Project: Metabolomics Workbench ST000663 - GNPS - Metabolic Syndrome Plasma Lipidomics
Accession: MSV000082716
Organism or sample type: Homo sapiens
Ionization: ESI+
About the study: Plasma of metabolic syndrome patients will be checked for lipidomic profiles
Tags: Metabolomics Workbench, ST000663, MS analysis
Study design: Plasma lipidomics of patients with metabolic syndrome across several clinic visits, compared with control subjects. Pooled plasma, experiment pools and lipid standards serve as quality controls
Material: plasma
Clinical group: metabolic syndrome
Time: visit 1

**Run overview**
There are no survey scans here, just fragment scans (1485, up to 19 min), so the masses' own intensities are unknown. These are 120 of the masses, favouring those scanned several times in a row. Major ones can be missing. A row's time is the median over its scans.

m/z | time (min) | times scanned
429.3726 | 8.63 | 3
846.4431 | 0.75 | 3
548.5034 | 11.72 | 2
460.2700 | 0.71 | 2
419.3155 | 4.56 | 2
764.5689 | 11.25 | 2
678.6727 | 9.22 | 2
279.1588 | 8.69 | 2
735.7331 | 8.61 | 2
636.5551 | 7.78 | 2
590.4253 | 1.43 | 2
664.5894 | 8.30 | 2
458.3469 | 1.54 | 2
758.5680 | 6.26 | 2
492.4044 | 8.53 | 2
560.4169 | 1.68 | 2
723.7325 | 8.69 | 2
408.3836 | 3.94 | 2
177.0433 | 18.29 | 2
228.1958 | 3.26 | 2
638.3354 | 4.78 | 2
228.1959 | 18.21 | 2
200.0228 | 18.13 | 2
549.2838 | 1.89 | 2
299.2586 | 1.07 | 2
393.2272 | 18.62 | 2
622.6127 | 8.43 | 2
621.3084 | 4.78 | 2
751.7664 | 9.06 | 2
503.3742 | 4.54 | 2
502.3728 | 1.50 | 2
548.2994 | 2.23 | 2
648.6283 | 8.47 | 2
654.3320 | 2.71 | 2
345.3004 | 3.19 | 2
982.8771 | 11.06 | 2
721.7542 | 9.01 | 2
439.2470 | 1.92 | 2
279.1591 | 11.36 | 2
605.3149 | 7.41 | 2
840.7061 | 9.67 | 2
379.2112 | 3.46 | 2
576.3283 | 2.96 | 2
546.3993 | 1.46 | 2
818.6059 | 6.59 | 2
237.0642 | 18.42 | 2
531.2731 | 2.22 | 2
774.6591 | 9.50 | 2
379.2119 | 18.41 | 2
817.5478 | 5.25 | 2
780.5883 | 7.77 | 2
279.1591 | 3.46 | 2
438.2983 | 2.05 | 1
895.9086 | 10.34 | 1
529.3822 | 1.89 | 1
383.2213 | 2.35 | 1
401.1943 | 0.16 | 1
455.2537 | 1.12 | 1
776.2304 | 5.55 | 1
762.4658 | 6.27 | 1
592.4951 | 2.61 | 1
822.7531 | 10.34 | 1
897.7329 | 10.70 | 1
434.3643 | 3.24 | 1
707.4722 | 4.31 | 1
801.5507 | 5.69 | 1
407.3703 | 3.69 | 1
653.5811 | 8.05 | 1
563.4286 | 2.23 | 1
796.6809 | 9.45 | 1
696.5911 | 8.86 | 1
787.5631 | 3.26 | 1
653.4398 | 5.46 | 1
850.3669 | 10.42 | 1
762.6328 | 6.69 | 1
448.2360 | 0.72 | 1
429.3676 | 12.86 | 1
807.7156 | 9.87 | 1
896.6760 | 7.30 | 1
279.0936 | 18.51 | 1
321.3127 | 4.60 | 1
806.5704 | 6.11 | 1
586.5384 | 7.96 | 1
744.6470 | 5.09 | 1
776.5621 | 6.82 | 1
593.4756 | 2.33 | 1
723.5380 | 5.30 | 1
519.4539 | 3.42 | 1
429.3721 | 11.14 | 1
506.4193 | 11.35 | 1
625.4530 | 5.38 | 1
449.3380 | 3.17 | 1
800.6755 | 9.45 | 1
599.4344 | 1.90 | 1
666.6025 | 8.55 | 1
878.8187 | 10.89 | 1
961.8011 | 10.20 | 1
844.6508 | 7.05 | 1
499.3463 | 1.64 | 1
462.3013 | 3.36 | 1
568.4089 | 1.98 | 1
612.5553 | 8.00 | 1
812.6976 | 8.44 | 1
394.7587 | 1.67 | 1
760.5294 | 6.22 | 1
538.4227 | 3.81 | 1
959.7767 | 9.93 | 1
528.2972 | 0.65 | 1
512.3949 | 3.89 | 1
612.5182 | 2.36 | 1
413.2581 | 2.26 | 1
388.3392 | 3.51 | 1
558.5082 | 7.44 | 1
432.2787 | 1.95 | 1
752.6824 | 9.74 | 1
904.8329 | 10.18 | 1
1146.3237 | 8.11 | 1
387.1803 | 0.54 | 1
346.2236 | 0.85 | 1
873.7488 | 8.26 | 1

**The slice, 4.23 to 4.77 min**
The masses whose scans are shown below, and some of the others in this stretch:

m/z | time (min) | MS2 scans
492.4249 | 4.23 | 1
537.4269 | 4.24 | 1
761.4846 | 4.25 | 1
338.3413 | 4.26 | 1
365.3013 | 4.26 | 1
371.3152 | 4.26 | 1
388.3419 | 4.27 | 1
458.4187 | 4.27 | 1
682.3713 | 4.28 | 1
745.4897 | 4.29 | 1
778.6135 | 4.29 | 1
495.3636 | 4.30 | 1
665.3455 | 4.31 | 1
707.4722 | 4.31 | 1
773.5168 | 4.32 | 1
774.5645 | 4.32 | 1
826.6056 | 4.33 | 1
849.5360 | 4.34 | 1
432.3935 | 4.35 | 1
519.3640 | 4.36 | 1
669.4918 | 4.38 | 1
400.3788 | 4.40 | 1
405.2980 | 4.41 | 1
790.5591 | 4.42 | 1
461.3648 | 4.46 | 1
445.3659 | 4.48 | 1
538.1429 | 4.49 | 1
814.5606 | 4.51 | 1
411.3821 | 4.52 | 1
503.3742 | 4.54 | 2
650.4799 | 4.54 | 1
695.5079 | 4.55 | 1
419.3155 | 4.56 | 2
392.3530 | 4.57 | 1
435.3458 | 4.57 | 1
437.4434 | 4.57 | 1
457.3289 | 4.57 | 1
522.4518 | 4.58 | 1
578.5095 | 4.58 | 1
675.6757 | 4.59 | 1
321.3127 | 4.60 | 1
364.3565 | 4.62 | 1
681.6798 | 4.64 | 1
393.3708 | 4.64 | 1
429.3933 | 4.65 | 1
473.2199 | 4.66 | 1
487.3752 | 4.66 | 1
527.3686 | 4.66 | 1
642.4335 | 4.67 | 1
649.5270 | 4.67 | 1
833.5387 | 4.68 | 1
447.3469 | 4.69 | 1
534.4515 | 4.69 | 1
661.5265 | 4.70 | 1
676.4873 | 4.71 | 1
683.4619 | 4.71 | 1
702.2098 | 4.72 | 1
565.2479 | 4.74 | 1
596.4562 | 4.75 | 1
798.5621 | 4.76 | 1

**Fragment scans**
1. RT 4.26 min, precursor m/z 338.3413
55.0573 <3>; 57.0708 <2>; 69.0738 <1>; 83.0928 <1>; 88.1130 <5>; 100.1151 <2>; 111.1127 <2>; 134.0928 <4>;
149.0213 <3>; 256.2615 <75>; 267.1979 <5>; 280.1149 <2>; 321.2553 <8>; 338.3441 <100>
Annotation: Tentative composition C22H44NO+. A better scan would help confirm this.

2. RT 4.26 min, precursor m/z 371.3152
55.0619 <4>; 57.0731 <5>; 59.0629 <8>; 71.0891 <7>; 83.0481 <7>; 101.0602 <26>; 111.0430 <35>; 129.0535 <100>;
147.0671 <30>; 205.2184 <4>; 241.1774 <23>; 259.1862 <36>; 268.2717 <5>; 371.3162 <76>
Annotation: Tentative composition C22H43O4+. A better scan would help confirm this.

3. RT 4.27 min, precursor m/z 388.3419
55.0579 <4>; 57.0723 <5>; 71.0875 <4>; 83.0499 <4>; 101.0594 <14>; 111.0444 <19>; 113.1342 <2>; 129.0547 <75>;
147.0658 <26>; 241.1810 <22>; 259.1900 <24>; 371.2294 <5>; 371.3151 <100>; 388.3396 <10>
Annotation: Composition C22H46NO4+; not identified further.
Peak assignments: 101.0594: C5H9O2+; 111.0444: C6H7O2+; 129.0547: C6H9O3+; 147.0658: C6H11O4+; 259.1900: C14H27O4+; 371.3151: C22H43O4+ loss of NH3; 388.3396: C22H46NO4+ precursor

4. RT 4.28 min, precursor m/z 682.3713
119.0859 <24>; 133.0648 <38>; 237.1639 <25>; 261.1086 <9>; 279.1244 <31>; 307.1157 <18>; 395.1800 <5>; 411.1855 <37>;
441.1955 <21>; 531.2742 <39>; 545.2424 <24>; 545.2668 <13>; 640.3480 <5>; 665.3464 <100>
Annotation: Losses from the precursor: NH3 to 665.3464. Fragments with one fitting formula: 119.0859 C9H11+.

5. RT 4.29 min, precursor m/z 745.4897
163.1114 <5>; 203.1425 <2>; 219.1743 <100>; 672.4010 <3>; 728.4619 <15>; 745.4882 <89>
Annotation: [M+NH4]+ of C44H61N3O6; best candidate, uncertain: CC(C)(C)c1cc(Cn2c(=O)n(Cc3cc(C(C)(C)C)c(O)c(C(C)(C)C)c3)c(=O)n(Cc3cc(C(C)(C)C)c(O)c(C(C)(C)C)c3)c2=O)ccc1O.
Chance of each structure for C44H61N3O6 [M+NH4]+: CC(C)(C)c1cc(Cn2c(=O)n(Cc3cc(C(C)(C)C)c(O)c(C(C)(C)C)c3)c(=O)n(Cc3cc(C(C)(C)C)c(O)c(C(C)(C)C)c3)c2=O)ccc1O, p=0.67; none of these, p=0.33
Peak assignments: 163.1114: C11H15O+; 219.1743: C15H23O+; 728.4619: C44H62N3O6+ loss of NH3; 745.4882: C44H65N4O6+ precursor

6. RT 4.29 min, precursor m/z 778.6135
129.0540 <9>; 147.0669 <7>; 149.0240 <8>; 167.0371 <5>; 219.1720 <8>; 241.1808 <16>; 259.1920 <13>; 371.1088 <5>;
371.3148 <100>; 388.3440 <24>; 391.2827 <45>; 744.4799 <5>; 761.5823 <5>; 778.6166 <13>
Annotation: Tentative composition C46H84NO8+. Another ion of the same compound would help confirm this.
Peak assignments: 129.0540: C6H9O3+; 149.0240: C8H5O3+; 241.1808: C14H25O3+; 259.1920: C14H27O4+; 371.3148: C22H43O4+; 388.3440: C22H46NO4+; 391.2827: C24H39O4+; 778.6166: C46H84NO8+ precursor

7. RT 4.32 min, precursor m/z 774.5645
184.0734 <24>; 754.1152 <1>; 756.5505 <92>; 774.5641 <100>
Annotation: A weak lead: PC 34:2;O, C42H80NO9P, [M+H]+. A better scan would help confirm this.
Peak assignments: 184.0734: C5H15NO4P+; 756.5505: C42H79NO8P+ loss of H2O; 774.5641: C42H81NO9P+ precursor

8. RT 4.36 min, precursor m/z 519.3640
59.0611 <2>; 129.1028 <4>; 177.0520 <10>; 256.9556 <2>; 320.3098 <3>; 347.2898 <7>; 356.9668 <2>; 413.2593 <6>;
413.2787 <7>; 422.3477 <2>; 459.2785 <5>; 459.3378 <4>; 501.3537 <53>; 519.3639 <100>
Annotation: Losses from the precursor: H2O to 501.3537. Fragments with one fitting formula: 129.1028 C6H13N2O+.

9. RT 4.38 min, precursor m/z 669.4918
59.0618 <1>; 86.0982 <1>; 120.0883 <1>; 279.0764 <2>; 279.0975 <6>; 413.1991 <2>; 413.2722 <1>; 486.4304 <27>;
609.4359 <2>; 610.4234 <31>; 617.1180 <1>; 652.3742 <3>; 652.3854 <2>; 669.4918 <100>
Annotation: A weak lead: SM 30:1;O2, C35H71N2O6P, [M+Na]+.
Peak assignments: 609.4359: C32H63N2NaO5P+ loss of C3H8O; 610.4234: C32H62NNaO6P+ loss of C3H9N; 669.4918: C35H71N2NaO6P+ precursor

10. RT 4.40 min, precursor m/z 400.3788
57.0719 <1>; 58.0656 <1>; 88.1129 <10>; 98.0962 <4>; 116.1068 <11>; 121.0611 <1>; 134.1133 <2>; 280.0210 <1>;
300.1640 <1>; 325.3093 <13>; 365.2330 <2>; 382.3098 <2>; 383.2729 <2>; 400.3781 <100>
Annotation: Likely formula C24H49NO3 ([M+H]+, ion C24H50NO3+). Class: Fatty Acyls. A better scan would help confirm this.
Peak assignments: 58.0656: C3H8N+; 88.1129: C5H14N+; 98.0962: C6H12N+; 116.1068: C6H14NO+; 325.3093: C21H41O2+ loss of C3H9NO; 400.3781: C24H50NO3+ precursor

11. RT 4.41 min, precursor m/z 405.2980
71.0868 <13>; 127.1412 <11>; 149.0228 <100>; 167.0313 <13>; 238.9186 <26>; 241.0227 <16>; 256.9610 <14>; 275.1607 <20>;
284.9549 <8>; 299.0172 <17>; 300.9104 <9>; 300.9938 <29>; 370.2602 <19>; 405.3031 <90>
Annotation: Likely formula C25H40O4 ([M+H]+, ion C25H41O4+).

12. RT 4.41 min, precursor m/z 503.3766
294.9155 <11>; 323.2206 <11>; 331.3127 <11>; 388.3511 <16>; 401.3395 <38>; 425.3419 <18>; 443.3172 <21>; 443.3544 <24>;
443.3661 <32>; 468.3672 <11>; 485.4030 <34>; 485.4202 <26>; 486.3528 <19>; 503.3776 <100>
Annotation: Losses from the precursor: NH3 to 486.3528, C2H4O2 to 443.3544.

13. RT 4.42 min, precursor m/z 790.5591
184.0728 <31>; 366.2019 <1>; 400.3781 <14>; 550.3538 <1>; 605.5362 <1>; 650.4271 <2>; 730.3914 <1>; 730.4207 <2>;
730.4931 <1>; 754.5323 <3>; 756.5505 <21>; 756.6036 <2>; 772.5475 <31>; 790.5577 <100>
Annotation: Tentative composition C42H81NO10P+.
Peak assignments: 184.0728: C5H15NO4P+; 400.3781: C24H50NO3+; 605.5362: C35H73O7+; 772.5475: C42H79NO9P+ loss of H2O; 790.5577: C42H81NO10P+ precursor

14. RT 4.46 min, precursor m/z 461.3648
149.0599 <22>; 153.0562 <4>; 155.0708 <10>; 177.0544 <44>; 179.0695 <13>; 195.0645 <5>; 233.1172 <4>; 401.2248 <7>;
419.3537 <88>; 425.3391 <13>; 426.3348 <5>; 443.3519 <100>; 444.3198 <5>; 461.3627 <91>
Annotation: Likely formula C29H48O4 ([M+H]+, ion C29H49O4+).
Chance of each structure for C29H48O4 [M+H]+: Cc1c(O)c(C)c(C(=O)O)c2c1CCC(C)(CCCC(C)CCCC(C)CCCC(C)C)O2, p=0.06; Cc1c(C)c2c(c(C(=O)O)c1O)CCC(C)(CCCC(C)CCCC(C)CCCC(C)C)O2, p=0.05; none of these, p=0.89
Peak assignments: 149.0599: C9H9O2+; 155.0708: C8H11O3+; 177.0544: C10H9O3+; 179.0695: C10H11O3+; 195.0645: C10H11O4+; 233.1172: C14H17O3+; 419.3537: C27H47O3+ loss of C2H2O; 425.3391: C29H45O2+ loss of 2 H2O; 443.3519: C29H47O3+ loss of H2O; 461.3627: C29H49O4+ precursor

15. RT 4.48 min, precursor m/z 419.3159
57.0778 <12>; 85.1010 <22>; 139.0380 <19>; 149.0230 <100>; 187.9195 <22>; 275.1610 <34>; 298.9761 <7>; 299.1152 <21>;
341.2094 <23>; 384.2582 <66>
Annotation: Likely formula C26H42O4 ([M+H]+, ion C26H43O4+).

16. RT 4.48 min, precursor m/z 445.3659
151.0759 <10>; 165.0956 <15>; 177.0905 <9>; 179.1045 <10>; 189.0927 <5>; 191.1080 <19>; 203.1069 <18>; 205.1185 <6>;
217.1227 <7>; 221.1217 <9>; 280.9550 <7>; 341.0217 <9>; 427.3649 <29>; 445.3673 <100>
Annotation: Tentative composition C29H49O3+.

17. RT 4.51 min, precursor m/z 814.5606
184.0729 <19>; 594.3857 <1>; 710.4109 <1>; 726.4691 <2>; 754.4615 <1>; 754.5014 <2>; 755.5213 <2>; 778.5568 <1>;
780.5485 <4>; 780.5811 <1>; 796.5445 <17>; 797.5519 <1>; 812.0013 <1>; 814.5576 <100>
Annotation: Tentative composition C44H81NO10P+.
Peak assignments: 184.0729: C5H15NO4P+; 726.4691: C39H69NO9P+ loss of C5H12O; 754.5014: C41H73NO9P+ loss of C3H8O; 755.5213: C42H76O9P+ loss of C2H5NO; 796.5445: C44H79NO9P+ loss of H2O; 814.5576: C44H81NO10P+ precursor

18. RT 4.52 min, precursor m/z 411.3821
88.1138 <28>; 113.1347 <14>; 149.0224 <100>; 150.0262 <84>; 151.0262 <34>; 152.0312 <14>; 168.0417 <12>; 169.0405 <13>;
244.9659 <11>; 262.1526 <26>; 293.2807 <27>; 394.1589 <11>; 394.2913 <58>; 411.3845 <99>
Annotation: Tentative composition C26H51O3+. A better scan would help confirm this.

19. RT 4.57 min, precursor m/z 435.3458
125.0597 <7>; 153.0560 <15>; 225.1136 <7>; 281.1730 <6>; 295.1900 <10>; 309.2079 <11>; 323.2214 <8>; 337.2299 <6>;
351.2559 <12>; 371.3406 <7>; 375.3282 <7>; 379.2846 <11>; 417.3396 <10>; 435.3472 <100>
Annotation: Tentative composition C27H47O4+. A better scan would help confirm this.

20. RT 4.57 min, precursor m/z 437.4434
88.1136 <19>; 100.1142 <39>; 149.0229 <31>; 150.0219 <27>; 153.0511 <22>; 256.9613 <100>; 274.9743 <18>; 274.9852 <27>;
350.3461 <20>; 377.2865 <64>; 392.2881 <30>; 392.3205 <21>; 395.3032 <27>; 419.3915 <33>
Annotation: Tentative composition C28H57N2O+. A better scan would help confirm this.

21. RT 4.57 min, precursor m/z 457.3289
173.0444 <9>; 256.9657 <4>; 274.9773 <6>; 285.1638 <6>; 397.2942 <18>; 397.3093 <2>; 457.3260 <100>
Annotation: Tentative composition C27H46NaO4+. Another ion of the same compound would help confirm this.

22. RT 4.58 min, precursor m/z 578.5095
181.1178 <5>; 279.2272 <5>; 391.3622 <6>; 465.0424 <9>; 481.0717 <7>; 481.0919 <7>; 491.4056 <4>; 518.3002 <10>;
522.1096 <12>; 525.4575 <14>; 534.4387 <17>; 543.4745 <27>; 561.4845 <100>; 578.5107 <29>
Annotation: Likely formula C36H64O4 ([M+NH4]+, ion C36H68NO4+). A better scan would help confirm this.
Chance of each structure for C36H64O4 [M+NH4]+: CCCCCCC1C=CC(CCCCCCCC(=O)O)C(C=CCCCCCCCC(=O)O)C1CCCCCC, p=0.24; CCCCCC=CCC1C(CCCCCC)C=CC(CCCCCCCC(=O)O)C1CCCCCCCC(=O)O, p=0.10; CCCCCC1C=CC(CCCCCCCCC(=O)O)C(C=CCCCCCCCCC(=O)O)C1CCCCC, p=0.06; none of these, p=0.60
Peak assignments: 543.4745: C36H63O3+ loss of H2O + NH3; 561.4845: C36H65O4+ loss of NH3; 578.5107: C36H68NO4+ precursor

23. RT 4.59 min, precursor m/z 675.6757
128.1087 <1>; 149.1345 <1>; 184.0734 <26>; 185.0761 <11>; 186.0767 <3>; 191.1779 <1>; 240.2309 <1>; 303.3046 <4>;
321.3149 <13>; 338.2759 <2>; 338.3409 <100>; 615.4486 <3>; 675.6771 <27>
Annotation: Composition C44H87N2O2+; not identified further. A better scan would help confirm this.
Peak assignments: 321.3149: C22H41O+; 338.3409: C22H44NO+; 675.6771: C44H87N2O2+ precursor

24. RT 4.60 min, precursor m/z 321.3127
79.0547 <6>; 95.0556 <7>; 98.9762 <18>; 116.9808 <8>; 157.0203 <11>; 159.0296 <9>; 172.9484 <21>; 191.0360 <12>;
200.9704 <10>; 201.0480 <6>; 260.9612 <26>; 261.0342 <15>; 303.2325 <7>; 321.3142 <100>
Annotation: Tentative composition C22H41O+. A better scan would help confirm this.

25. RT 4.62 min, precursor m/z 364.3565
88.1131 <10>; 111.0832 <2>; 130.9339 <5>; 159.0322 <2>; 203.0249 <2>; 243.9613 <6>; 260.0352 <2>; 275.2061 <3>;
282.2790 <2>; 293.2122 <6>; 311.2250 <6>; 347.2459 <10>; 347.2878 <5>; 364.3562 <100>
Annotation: Fragments with one fitting formula: 88.1131 C5H14N+.

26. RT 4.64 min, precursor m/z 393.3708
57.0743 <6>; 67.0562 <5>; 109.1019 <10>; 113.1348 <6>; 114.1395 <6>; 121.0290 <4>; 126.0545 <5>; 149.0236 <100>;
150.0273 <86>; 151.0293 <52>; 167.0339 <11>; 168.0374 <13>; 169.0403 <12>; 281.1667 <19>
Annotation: Tentative composition C26H49O2+. Another ion of the same compound would help confirm this. Some main peaks are unassigned, so the spectrum may be mixed.

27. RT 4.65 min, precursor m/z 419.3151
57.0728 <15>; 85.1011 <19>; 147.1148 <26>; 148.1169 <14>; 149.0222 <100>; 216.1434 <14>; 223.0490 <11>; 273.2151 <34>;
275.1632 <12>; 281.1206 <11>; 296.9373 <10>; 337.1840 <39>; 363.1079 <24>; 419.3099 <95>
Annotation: Tentative composition C26H43O4+.

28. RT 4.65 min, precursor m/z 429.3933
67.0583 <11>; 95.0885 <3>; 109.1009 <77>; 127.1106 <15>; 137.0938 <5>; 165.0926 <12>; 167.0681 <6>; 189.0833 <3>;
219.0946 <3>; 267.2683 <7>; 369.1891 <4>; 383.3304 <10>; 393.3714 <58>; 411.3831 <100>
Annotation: Likely formula C26H52O4 ([M+H]+, ion C26H53O4+).
Peak assignments: 109.1009: C8H13+; 267.2683: C18H35O+; 393.3714: C26H49O2+ loss of 2 H2O; 411.3831: C26H51O3+ loss of H2O

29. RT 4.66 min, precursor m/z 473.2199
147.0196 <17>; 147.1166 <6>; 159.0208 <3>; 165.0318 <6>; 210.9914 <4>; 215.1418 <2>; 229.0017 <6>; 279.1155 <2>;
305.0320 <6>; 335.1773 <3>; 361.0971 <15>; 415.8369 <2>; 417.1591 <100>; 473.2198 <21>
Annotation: Losses from the precursor: C4H8 to 417.1591. Fragments with one fitting formula: 147.1166 C11H15+.

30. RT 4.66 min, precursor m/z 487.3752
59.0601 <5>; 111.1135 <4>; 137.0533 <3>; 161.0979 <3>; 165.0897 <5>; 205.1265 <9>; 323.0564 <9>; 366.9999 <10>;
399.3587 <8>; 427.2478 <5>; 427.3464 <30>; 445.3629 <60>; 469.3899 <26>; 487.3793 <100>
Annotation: Tentative composition C31H51O4+. A better scan would help confirm this.

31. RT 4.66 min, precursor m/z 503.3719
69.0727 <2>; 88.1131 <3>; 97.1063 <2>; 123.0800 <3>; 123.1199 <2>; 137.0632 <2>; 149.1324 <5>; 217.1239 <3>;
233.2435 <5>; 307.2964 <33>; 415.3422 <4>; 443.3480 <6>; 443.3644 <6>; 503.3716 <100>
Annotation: Tentative composition C31H51O5+. A better scan would help confirm this.

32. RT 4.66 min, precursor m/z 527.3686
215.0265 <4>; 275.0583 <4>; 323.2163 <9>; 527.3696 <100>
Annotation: Tentative composition C31H52NaO5+. Another ion of the same compound would help confirm this.

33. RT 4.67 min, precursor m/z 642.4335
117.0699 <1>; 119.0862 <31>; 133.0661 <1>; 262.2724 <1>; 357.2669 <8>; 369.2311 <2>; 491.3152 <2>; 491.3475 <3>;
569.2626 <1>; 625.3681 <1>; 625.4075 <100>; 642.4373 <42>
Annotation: Losses from the precursor: NH3 to 625.4075. Fragments with one fitting formula: 119.0862 C9H11+.

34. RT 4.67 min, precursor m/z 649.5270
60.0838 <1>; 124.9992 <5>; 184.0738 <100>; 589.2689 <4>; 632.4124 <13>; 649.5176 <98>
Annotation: [M+H]+ of SM 30:0;O2, C35H73N2O6P (rule-based lipid annotation).
Peak assignments: 184.0738: C5H15NO4P+

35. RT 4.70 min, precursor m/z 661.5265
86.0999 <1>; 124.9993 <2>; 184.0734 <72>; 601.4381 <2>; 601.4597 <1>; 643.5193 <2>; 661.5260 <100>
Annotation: sphingomyelin; SM 31:1;O2; C36H73N2O6P; [M+H]+.
Peak assignments: 184.0734: C5H15NO4P+; 661.5260: C36H74N2O6P+ precursor

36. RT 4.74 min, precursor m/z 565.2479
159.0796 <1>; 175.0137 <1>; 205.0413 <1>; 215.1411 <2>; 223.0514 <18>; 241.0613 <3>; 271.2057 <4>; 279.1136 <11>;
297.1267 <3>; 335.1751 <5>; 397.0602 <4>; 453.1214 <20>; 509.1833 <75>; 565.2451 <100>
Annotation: Tentative composition C29H43O7P2+.
Peak assignments: 223.0514: C11H12O3P+; 271.2057: C19H27O+; 335.1751: C12H33O6P2+; 397.0602: C17H19O7P2+; 453.1214: C21H27O7P2+; 509.1833: C25H35O7P2+ loss of C4H8; 565.2451: C29H43O7P2+ precursor

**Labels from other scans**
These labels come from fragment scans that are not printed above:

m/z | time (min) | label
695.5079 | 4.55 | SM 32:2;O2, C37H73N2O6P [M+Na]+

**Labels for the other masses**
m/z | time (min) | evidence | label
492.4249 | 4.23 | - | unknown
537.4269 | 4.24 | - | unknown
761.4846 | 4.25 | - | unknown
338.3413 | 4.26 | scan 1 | tentatively C22H44NO+
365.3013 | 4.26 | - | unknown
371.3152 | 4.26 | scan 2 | tentatively C22H43O4+
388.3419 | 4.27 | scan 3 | C22H46NO4+
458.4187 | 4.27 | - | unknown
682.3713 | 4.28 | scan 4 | unknown
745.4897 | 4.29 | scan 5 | tentatively CC(C)(C)c1cc(Cn2c(=O)n(Cc3cc(C(C)(C)C)c(O)c(C(C)(C)C)c3)c(=O)n(Cc3cc(C(C)(C)C)c(O)c(C(C)(C)C)c3)c2=O)ccc1O, C44H61N3O6 [M+NH4]+, usually a lab contaminant
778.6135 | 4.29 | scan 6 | tentatively C46H84NO8+
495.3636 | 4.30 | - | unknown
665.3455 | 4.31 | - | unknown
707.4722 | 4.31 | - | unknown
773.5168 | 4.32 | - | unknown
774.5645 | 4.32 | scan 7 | tentatively PC 34:2;O, C42H80NO9P [M+H]+
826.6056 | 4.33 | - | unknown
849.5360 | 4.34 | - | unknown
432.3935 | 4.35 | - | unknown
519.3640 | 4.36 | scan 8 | unknown
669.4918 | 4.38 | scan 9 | tentatively SM 30:1;O2, C35H71N2O6P [M+Na]+
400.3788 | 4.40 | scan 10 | probably C24H49NO3 [M+H]+
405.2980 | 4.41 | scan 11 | probably C25H40O4 [M+H]+
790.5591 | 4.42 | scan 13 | tentatively C42H81NO10P+
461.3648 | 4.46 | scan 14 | probably C29H48O4 [M+H]+
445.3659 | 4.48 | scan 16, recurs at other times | tentatively C29H49O3+ (perhaps background, or a peak's tail)
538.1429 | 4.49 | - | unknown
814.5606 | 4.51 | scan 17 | tentatively C44H81NO10P+
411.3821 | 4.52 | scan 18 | tentatively C26H51O3+
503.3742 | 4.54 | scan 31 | tentatively C31H51O5+
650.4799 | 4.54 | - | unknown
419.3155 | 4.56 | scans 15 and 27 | probably C26H42O4 [M+H]+
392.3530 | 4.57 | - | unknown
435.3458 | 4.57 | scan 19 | tentatively C27H47O4+
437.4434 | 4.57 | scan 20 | tentatively C28H57N2O+
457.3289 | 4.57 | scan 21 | tentatively C27H46NaO4+
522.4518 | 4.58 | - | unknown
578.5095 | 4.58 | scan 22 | probably C36H64O4 [M+NH4]+
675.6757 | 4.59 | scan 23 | probably C44H87N2O2+
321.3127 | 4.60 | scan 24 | tentatively C22H41O+
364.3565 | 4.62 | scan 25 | unknown
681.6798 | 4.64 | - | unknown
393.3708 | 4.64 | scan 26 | tentatively C26H49O2+ (the spectrum may be mixed)
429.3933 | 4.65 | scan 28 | probably C26H52O4 [M+H]+
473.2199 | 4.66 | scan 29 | unknown
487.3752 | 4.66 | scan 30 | tentatively C31H51O4+
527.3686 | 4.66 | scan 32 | tentatively C31H52NaO5+
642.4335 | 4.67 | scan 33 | unknown
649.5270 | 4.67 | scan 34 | SM 30:0;O2, C35H73N2O6P [M+H]+
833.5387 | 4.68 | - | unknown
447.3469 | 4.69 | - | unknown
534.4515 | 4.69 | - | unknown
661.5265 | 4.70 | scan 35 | SM 31:1;O2, C36H73N2O6P [M+H]+
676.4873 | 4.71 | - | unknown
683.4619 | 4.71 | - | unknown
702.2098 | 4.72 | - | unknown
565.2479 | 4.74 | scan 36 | tentatively C29H43O7P2+
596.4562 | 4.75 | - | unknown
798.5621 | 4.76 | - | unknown